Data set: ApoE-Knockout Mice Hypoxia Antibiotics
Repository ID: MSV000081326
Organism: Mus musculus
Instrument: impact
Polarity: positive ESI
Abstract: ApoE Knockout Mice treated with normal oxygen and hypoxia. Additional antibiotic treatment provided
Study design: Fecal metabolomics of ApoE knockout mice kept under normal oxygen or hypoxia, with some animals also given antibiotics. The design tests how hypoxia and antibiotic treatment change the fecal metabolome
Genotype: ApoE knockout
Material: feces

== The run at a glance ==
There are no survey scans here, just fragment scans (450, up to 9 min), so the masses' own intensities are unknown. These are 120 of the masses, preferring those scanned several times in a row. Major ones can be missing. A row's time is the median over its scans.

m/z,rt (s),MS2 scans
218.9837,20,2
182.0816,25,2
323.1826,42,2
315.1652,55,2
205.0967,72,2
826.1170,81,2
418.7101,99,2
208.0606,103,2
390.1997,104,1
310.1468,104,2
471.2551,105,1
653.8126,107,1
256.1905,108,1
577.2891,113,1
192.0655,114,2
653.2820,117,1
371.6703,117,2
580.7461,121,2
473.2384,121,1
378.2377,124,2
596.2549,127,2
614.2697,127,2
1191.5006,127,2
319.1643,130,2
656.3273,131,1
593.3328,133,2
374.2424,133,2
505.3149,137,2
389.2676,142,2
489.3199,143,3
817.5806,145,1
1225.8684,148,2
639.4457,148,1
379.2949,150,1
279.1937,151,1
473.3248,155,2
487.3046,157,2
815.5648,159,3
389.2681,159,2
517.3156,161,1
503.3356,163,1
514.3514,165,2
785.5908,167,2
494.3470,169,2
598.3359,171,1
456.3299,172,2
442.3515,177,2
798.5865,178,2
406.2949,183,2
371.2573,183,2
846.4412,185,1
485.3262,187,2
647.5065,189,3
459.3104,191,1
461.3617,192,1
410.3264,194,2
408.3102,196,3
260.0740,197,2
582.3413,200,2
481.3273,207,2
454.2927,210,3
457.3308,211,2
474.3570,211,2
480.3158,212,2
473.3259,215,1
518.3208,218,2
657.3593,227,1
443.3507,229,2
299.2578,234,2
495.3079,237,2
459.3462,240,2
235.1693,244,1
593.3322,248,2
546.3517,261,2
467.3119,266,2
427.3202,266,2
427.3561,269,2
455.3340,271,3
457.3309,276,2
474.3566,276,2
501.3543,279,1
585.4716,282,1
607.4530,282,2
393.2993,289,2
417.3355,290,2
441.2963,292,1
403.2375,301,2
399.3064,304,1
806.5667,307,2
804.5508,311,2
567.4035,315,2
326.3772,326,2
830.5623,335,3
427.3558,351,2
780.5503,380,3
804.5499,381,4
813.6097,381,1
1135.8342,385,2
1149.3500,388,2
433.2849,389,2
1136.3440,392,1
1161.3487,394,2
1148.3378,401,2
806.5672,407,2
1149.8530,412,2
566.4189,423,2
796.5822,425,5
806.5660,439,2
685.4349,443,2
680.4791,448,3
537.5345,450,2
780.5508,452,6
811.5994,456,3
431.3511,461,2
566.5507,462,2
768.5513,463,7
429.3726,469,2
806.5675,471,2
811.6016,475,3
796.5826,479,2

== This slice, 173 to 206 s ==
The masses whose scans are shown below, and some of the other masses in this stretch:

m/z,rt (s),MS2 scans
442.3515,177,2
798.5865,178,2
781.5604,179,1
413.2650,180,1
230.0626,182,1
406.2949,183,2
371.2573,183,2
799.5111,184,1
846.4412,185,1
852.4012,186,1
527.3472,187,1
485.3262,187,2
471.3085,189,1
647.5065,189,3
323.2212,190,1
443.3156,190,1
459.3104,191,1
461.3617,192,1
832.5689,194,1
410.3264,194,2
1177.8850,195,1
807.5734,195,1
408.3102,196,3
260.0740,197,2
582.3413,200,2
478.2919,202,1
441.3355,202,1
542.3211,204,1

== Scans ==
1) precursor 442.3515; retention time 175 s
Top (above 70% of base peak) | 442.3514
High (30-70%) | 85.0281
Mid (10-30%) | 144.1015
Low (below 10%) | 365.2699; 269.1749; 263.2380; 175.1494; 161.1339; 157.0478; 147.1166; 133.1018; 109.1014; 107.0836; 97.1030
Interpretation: [M+H]+ of CAR 18:1;O, C25H47NO5 (rule-based lipid annotation). The places of the oxygens and of any double bond are not determined.
Fragment ions:
85.0281 C4H5O2+
109.1014 C8H13+
133.1018 C10H13+
144.1015 C7H14NO2+
147.1166 C11H15+
263.2380 C18H31O+
269.1749 C15H25O4+
365.2699 C22H37O4+
442.3514 C25H48NO5+ (precursor)

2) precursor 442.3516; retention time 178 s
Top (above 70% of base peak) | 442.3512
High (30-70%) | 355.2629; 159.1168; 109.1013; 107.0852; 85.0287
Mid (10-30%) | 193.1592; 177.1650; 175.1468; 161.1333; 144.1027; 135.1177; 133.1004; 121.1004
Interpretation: [M+H]+ of CAR 18:1;O, C25H47NO5 (rule-based lipid annotation).
Fragment ions:
85.0287 C4H5O2+
107.0852 C8H11+
109.1013 C8H13+
121.1004 C9H13+
133.1004 C10H13+
144.1027 C7H14NO2+
159.1168 C12H15+
175.1468 C13H19+
193.1592 C13H21O+
442.3512 C25H48NO5+ (precursor)

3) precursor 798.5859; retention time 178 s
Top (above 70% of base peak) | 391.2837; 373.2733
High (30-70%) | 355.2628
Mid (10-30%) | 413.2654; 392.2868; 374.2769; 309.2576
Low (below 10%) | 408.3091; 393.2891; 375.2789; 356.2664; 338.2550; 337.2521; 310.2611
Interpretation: Ion formula C48H80NO8+; adduct and structure open. This ion alone may not settle the call. Estimated probability 0.97.
Fragment ions:
309.2576 C23H33+
337.2521 C24H33O+
355.2628 C24H35O2+
373.2733 C24H37O3+
391.2837 C24H39O4+

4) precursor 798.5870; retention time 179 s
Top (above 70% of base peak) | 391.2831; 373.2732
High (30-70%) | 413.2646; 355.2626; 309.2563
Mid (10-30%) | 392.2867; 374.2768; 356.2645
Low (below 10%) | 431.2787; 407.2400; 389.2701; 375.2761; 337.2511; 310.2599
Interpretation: Ion formula C48H80NO8+; adduct and structure open. This ion alone may not settle the call. Estimated probability 0.98.
Fragment ions:
309.2563 C23H33+
337.2511 C24H33O+
355.2626 C24H35O2+
373.2732 C24H37O3+
391.2831 C24H39O4+
407.2400 C23H35O6+
431.2787 C26H39O5+

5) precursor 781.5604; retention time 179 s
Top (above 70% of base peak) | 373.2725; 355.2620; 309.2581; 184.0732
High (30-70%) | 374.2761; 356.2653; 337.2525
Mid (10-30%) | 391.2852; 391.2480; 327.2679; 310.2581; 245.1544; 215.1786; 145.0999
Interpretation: No formula scored well. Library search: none.

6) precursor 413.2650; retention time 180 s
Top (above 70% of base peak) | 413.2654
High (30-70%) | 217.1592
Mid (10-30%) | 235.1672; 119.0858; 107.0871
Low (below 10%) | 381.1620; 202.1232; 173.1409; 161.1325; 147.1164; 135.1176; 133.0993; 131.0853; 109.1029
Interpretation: Best ion formula, uncertain: C24H38NaO4+. Estimated probability 0.66.
Fragment ions:
119.0858 C9H11+
131.0853 C10H11+
135.1176 C10H15+
147.1164 C11H15+
161.1325 C12H17+
217.1592 C15H21O+
235.1672 C13H24NaO2+
413.2654 C24H38NaO4+ (precursor)
Structure candidates for C24H38O4 [M+Na]+, most likely first:
0.34 Apocholic acid, CC(CCC(=O)O)C1CCC2=C3CCC4CC(O)CCC4(C)C3CC(O)C21C
0.66 none of these

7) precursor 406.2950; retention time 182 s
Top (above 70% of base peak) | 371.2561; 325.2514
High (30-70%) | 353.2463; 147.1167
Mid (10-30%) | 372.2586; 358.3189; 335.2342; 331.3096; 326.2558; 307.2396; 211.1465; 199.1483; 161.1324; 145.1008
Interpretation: Ion C24H40NO4+, likely [M+NH4]+ of C24H36O4; structure open. Estimated probability 0.95. Likely class: Steroids and steroid derivatives.
Fragment ions:
145.1008 C11H13+
147.1167 C11H15+
161.1324 C12H17+
199.1483 C15H19+
211.1465 C16H19+
325.2514 C23H33O+
353.2463 C24H33O2+ (2 H2O + NH3 lost)
371.2561 C24H35O3+ (H2O + NH3 lost)
Structure candidates for C24H36O4 [M+NH4]+, most likely first:
0.45 3,12-Diketocholanic acid, CC(CCC(=O)O)C1CCC2C3CCC4CC(=O)CCC4(C)C3CC(=O)C12C
0.07 3,7-Diketocholanic acid, CC(CCC(=O)O)C1CCC2C3C(=O)CC4CC(=O)CCC4(C)C3CCC12C
0.48 none of these

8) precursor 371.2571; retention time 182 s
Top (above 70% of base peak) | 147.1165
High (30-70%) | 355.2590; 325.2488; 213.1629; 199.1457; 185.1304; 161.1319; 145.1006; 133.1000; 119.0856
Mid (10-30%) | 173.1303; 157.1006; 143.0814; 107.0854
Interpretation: Comes out with scan 7, and the two masses fit one molecule, C24H36O4, as [M+NH4]+ there and [M+H-H2O]+ here. So this ion is probably C24H35O3+.

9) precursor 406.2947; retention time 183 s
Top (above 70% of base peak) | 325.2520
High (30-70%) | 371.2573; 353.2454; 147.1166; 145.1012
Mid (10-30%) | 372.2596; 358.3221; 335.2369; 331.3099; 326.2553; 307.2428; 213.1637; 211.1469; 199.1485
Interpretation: Ion C24H40NO4+, likely [M+NH4]+ of C24H36O4; structure open. Estimated probability 0.95. Likely class: Steroids and steroid derivatives.
Fragment ions:
145.1012 C11H13+
147.1166 C11H15+
199.1485 C15H19+
211.1469 C16H19+
213.1637 C16H21+
307.2428 C23H31+
325.2520 C23H33O+
335.2369 C24H31O+
353.2454 C24H33O2+ (2 H2O + NH3 lost)
371.2573 C24H35O3+ (H2O + NH3 lost)
Structure candidates for C24H36O4 [M+NH4]+, most likely first:
0.45 3,12-Diketocholanic acid, CC(CCC(=O)O)C1CCC2C3CCC4CC(=O)CCC4(C)C3CC(=O)C12C
0.07 3,7-Diketocholanic acid, CC(CCC(=O)O)C1CCC2C3C(=O)CC4CC(=O)CCC4(C)C3CCC12C
0.48 none of these

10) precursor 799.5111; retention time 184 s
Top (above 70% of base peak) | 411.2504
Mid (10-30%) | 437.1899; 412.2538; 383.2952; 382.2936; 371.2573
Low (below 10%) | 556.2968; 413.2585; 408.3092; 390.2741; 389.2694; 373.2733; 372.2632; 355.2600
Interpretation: Elutes with scan 7, and the two masses fit one molecule, C24H36O4, as [M+NH4]+ there and [2M+Na]+ here. That would make the ion C48H72NaO8+.
Fragment ions:
355.2600 C22H36NaO2+
373.2733 C24H37O3+
383.2952 C26H39O2+
389.2694 C24H37O4+

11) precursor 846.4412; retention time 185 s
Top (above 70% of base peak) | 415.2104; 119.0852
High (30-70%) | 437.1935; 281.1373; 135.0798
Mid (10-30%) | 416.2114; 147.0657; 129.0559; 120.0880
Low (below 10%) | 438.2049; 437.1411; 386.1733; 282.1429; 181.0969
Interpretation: Best ion formula, uncertain: C48H64NO12+. This ion alone may not settle the call. Estimated probability 0.72.
Fragment ions:
119.0852 C9H11+
135.0798 C9H11O+
147.0657 C6H11O4+
281.1373 C15H21O5+
386.1733 C25H24NO3+
415.2104 C24H31O6+
437.1935 C26H29O6+
438.2049 C29H28NO3+

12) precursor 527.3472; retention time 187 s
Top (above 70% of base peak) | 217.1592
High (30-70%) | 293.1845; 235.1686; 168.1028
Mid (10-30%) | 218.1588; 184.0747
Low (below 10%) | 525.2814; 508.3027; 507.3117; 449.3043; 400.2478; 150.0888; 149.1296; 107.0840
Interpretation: Best ion formula, uncertain: C31H47N2O5+. Estimated probability 0.53.
Fragment ions:
168.1028 C9H14NO2+
184.0747 C12H10NO+
217.1592 C15H21O+
235.1686 C15H23O2+
293.1845 C16H25N2O3+
400.2478 C24H34NO4+
449.3043 C30H41O3+ (CH6N2O2 lost)

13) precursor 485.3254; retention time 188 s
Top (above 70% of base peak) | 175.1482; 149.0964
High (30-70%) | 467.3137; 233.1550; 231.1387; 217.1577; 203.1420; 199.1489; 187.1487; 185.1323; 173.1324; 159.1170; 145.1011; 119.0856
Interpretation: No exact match. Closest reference: Machaerogenin, CC1(CO)CC2C3=CCC4C5(C)CCC(O)C(C)(C)C5CCC4(C)C3(C)CCC23CC1OC3=O ([M+H]+ 471.3469), shifted by +13.9793 (+O -H2). Formula C30H44O5, [M+H]+. Treat the relationship as a lead only.
Fragment ions:
119.0856 C9H11+
145.1011 C11H13+
149.0964 C10H13O+
159.1170 C12H15+
173.1324 C13H17+
175.1482 C13H19+
185.1323 C14H17+
187.1487 C14H19+
199.1489 C15H19+
203.1420 C14H19O+
217.1577 C15H21O+
231.1387 C15H19O2+

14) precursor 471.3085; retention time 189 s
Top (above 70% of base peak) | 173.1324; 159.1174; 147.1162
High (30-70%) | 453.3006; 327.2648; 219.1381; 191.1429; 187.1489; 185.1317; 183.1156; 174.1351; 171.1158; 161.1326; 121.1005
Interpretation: Best ion formula, uncertain: C29H43O5+. A better scan would help confirm this. Estimated probability 0.79.
Fragment ions:
121.1005 C9H13+
147.1162 C11H15+
159.1174 C12H15+
161.1326 C12H17+
171.1158 C13H15+
173.1324 C13H17+
183.1156 C14H15+
185.1317 C14H17+
187.1489 C14H19+
191.1429 C13H19O+
219.1381 C14H19O2+
453.3006 C29H41O4+ (H2O lost)

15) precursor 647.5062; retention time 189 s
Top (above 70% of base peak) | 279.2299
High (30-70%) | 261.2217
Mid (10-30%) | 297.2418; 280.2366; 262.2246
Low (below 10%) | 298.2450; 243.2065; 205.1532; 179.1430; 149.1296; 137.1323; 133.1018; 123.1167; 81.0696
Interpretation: Best ion formula, uncertain: C36H71O9+. Estimated probability 0.57.
Fragment ions:
81.0696 C6H9+
123.1167 C9H15+
133.1018 C10H13+
137.1323 C10H17+
179.1430 C12H19O+
261.2217 C18H29O+
279.2299 C18H31O2+
297.2418 C18H33O3+

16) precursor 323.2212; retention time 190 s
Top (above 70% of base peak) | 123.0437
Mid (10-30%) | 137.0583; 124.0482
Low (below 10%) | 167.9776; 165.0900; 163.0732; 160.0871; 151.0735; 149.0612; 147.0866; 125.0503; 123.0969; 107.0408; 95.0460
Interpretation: Ion C19H31O4+, likely [M+H]+ of C19H30O4; structure open. Estimated probability 0.76.
Fragment ions:
123.0437 C7H7O2+
165.0900 C10H13O2+

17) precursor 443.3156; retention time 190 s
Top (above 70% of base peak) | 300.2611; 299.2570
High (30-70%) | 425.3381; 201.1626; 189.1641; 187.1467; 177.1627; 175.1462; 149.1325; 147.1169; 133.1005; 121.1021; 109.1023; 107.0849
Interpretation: Ion formula C28H43O4+; adduct and structure open. Estimated probability 0.95.
Fragment ions:
107.0849 C8H11+
133.1005 C10H13+
147.1169 C11H15+
149.1325 C11H17+
177.1627 C13H21+
189.1641 C14H21+
201.1626 C15H21+
299.2570 C18H35O3+

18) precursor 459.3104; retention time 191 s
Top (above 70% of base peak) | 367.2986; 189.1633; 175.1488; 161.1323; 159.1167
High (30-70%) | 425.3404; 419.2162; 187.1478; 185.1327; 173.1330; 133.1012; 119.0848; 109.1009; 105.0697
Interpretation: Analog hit: Bridgesigenin A | CC1(CO)CC2C3=CCC4C5(C)CCC(O)C(C)(C)C5CCC4(C)C3(C)C3CC2(CC1O)C(=O)O3 | [M+H]+ | delta -28.0313 | -C2H4. Formula C28H42O5, [M+H]+. The formula is firmer than the structure.
Fragment ions:
105.0697 C8H9+
109.1009 C8H13+
119.0848 C9H11+
133.1012 C10H13+
159.1167 C12H15+
161.1323 C12H17+
173.1330 C13H17+
175.1488 C13H19+
185.1327 C14H17+
187.1478 C14H19+
189.1633 C14H21+

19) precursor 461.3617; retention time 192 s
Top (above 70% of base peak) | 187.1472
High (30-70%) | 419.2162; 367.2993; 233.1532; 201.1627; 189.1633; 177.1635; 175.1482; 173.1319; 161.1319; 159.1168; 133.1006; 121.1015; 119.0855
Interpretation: Ion C29H49O4+, likely [M+H]+ of C29H48O4; structure open. Estimated probability 0.77.
Fragment ions:
119.0855 C9H11+
121.1015 C9H13+
133.1006 C10H13+
159.1168 C12H15+
161.1319 C12H17+
173.1319 C13H17+
175.1482 C13H19+
177.1635 C13H21+
187.1472 C14H19+
189.1633 C14H21+
201.1627 C15H21+
233.1532 C15H21O2+
367.2993 C26H39O+

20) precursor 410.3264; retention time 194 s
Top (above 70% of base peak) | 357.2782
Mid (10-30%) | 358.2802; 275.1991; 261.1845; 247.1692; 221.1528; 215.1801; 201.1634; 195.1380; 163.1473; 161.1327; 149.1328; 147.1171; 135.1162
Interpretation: C24H40O4, [M+NH4]+: Deoxycholic acid or an isomer (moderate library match). CC(CCC(=O)O)C1CCC2C3CCC4CC(O)CCC4(C)C3CC(O)C12C Alternative with the same formula: ChenoDeoxyCholic acid (CC(CCC(=O)O)C1CCC2C3C(O)CC4CC(O)CCC4(C)C3CCC12C).
Fragment ions:
135.1162 C10H15+
147.1171 C11H15+
149.1328 C11H17+
161.1327 C12H17+
163.1473 C12H19+
195.1380 C12H19O2+
201.1634 C15H21+
215.1801 C16H23+
221.1528 C14H21O2+
357.2782 C24H37O2+ (2 H2O + NH3 lost)

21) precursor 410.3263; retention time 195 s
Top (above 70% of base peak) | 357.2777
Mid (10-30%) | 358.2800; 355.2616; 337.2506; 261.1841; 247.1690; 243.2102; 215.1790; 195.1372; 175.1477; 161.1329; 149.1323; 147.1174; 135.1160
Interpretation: Level 3: C24H40O4 | [M+NH4]+ | Deoxycholic acid or isomer | CC(CCC(=O)O)C1CCC2C3CCC4CC(O)CCC4(C)C3CC(O)C12C Alternative with the same formula: ChenoDeoxyCholic acid (CC(CCC(=O)O)C1CCC2C3C(O)CC4CC(O)CCC4(C)C3CCC12C).
Fragment ions:
135.1160 C10H15+
147.1174 C11H15+
149.1323 C11H17+
161.1329 C12H17+
175.1477 C13H19+
195.1372 C12H19O2+
215.1790 C16H23+
357.2777 C24H37O2+ (2 H2O + NH3 lost)

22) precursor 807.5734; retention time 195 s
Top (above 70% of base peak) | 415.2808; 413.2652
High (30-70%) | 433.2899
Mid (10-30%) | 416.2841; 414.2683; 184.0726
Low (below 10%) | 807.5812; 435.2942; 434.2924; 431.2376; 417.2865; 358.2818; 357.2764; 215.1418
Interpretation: Appears at about the same time as scan 20, and the two masses fit one molecule, C24H40O4, as [M+NH4]+ there and [2M+Na]+ here. So this ion is probably C48H80NaO8+.
Fragment ions:
413.2652 C24H38NaO4+
415.2808 C24H40NaO4+
807.5812 C48H80NaO8+ (precursor)

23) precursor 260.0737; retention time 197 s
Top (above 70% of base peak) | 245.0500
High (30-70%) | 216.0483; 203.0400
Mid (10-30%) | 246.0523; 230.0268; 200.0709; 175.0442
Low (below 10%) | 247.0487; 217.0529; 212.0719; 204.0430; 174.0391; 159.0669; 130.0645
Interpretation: Ion C14H14NO2S+, likely [M+H]+ of C14H13NO2S; structure open. Estimated probability 0.87.
Fragment ions:
130.0645 C9H8N+
175.0442 C10H9NS+•
200.0709 C12H10NO2+ (C2H4S lost)
203.0400 C11H9NOS+•
216.0483 C12H10NOS+ (C2H4O lost)
230.0268 C12H8NO2S+ (C2H6 lost)
245.0500 C13H11NO2S+•

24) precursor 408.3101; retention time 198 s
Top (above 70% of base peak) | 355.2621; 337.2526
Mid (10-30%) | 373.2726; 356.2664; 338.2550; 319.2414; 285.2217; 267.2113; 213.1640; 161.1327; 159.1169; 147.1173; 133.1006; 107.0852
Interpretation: [M+NH4]+ of C24H38O4; a weak lead is 7alpha-hydroxy-3-oxo-5beta-cholan-24-oate, CC(CCC(=O)O)C1CCC2C3C(O)CC4CC(=O)CCC4(C)C3CCC12C or something close to it. Estimated probability 0.66.
Fragment ions:
107.0852 C8H11+
133.1006 C10H13+
147.1173 C11H15+
159.1169 C12H15+
161.1327 C12H17+
213.1640 C16H21+
319.2414 C24H31+
337.2526 C24H33O+
355.2621 C24H35O2+ (2 H2O + NH3 lost)
373.2726 C24H37O3+ (H2O + NH3 lost)
Structure candidates for C24H38O4 [M+NH4]+, most likely first:
0.40 7alpha-hydroxy-3-oxo-5beta-cholan-24-oate, CC(CCC(=O)O)C1CCC2C3C(O)CC4CC(=O)CCC4(C)C3CCC12C
0.24 12alpha-hydroxy-3-oxo-5beta-cholan-24-oate, CC(CCC(=O)O)C1CCC2C3CCC4CC(=O)CCC4(C)C3CC(O)C12C
0.06 3beta-Hydroxy-11-oxo-5beta-cholan-24-oic Acid, CC(CCC(=O)O)C1CCC2C3CCC4CC(O)CCC4(C)C3C(=O)CC12C
0.05 CC(CCC(=O)O)C1CCC2C3CC(=O)C4CC(O)CCC4(C)C3CCC12C
0.25 none of these

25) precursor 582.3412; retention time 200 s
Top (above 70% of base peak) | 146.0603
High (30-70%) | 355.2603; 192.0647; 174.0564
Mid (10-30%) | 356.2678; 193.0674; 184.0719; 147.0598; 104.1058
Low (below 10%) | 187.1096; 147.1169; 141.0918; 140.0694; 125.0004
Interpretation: Ion C34H48NO7+, likely [M+H]+ of C34H47NO7; structure open. Estimated probability 0.87.
Fragment ions:
140.0694 C7H10NO2+
141.0918 C8H13O2+
146.0603 C9H8NO+
147.1169 C11H15+
192.0647 C10H10NO3+
Structure candidates for C34H47NO7 [M+H]+, most likely first:
0.19 CC(CCC(=O)O)C1CCC2C3C(O)CC4CC(OC(=O)CC5C(=O)Nc6ccccc65)CCC4(C)C3CC(O)C12C (in silico)
0.81 none of these

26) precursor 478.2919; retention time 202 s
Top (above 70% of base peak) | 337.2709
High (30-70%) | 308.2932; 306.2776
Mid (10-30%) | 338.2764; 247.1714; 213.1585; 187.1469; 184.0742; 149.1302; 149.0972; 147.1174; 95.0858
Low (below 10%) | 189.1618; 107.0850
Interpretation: Ion formula C23H45NO7P+; adduct and structure open. Estimated probability 0.95.
Fragment ions:
95.0858 C7H11+
107.0850 C8H11+
147.1174 C11H15+
184.0742 C5H15NO4P+
187.1469 C14H19+
306.2776 C20H36NO+
308.2932 C20H38NO+

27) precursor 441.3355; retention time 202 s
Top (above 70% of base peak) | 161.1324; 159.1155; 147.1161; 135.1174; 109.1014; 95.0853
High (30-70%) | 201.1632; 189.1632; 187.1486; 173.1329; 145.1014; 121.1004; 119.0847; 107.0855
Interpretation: Ion formula C29H45O3+; adduct and structure open. Estimated probability 1.00.
Fragment ions:
95.0853 C7H11+
107.0855 C8H11+
109.1014 C8H13+
119.0847 C9H11+
121.1004 C9H13+
135.1174 C10H15+
145.1014 C11H13+
147.1161 C11H15+
161.1324 C12H17+
173.1329 C13H17+
187.1486 C14H19+
189.1632 C14H21+
201.1632 C15H21+

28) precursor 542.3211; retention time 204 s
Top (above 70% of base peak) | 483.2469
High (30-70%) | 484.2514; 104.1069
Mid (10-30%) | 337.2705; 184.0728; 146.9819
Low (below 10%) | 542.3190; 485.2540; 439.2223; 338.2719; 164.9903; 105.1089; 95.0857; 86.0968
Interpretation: Ion C26H50NNaO7P+, likely [M+Na]+ of C26H50NO7P; structure open. Estimated probability 0.97.
Fragment ions:
86.0968 C5H12N+
104.1069 C5H14NO+
146.9819 C2H5NaO4P+
337.2705 C19H38NaO3+
439.2223 C21H37NaO6P+
483.2469 C23H41NaO7P+ (C3H9N lost)
542.3190 C26H50NNaO7P+ (precursor)

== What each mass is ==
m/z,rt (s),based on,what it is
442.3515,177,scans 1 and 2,"CAR 18:1;O, C25H47NO5 [M+H]+"
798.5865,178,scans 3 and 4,probably C48H80NO8+
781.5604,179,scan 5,unknown
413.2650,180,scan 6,tentatively C24H38NaO4+
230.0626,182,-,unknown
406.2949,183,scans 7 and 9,probably C24H36O4 [M+NH4]+
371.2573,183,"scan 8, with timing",probably [M+H-H2O]+ of the molecule that gives 406.2949 (C24H36O4)
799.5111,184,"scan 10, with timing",probably [2M+Na]+ of the molecule that gives 406.2949 (C24H36O4)
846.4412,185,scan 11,tentatively C48H64NO12+
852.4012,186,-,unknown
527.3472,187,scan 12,tentatively C31H47N2O5+
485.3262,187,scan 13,probably C30H44O5 [M+H]+
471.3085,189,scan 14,tentatively C29H43O5+
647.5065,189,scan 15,tentatively C36H71O9+
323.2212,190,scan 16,probably C19H30O4 [M+H]+
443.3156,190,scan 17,C28H43O4+
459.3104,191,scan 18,probably C28H42O5 [M+H]+
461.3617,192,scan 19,probably C29H48O4 [M+H]+
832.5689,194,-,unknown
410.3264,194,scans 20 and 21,"tentatively Deoxycholic acid or an isomer, C24H40O4 [M+NH4]+"
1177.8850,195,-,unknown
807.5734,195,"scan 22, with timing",probably [2M+Na]+ of the molecule that gives 410.3264 (tentatively Deoxycholic acid or an isomer)
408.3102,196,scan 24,"tentatively 7alpha-hydroxy-3-oxo-5beta-cholan-24-oate or an isomer, C24H38O4 [M+NH4]+"
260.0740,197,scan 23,probably C14H13NO2S [M+H]+
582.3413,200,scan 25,probably C34H47NO7 [M+H]+
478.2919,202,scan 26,C23H45NO7P+
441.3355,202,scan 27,C29H45O3+
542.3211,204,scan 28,probably C26H50NO7P [M+Na]+

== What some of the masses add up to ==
- At 183 s, 3 masses probably come from one molecule, C24H36O4: 406.2949 [M+NH4]+, 371.2573 [M+H-H2O]+ and 799.5111 [2M+Na]+.
- At 194 s, 2 masses probably come from one molecule, tentatively Deoxycholic acid or an isomer (C24H40O4): 410.3264 [M+NH4]+ and 807.5734 [2M+Na]+.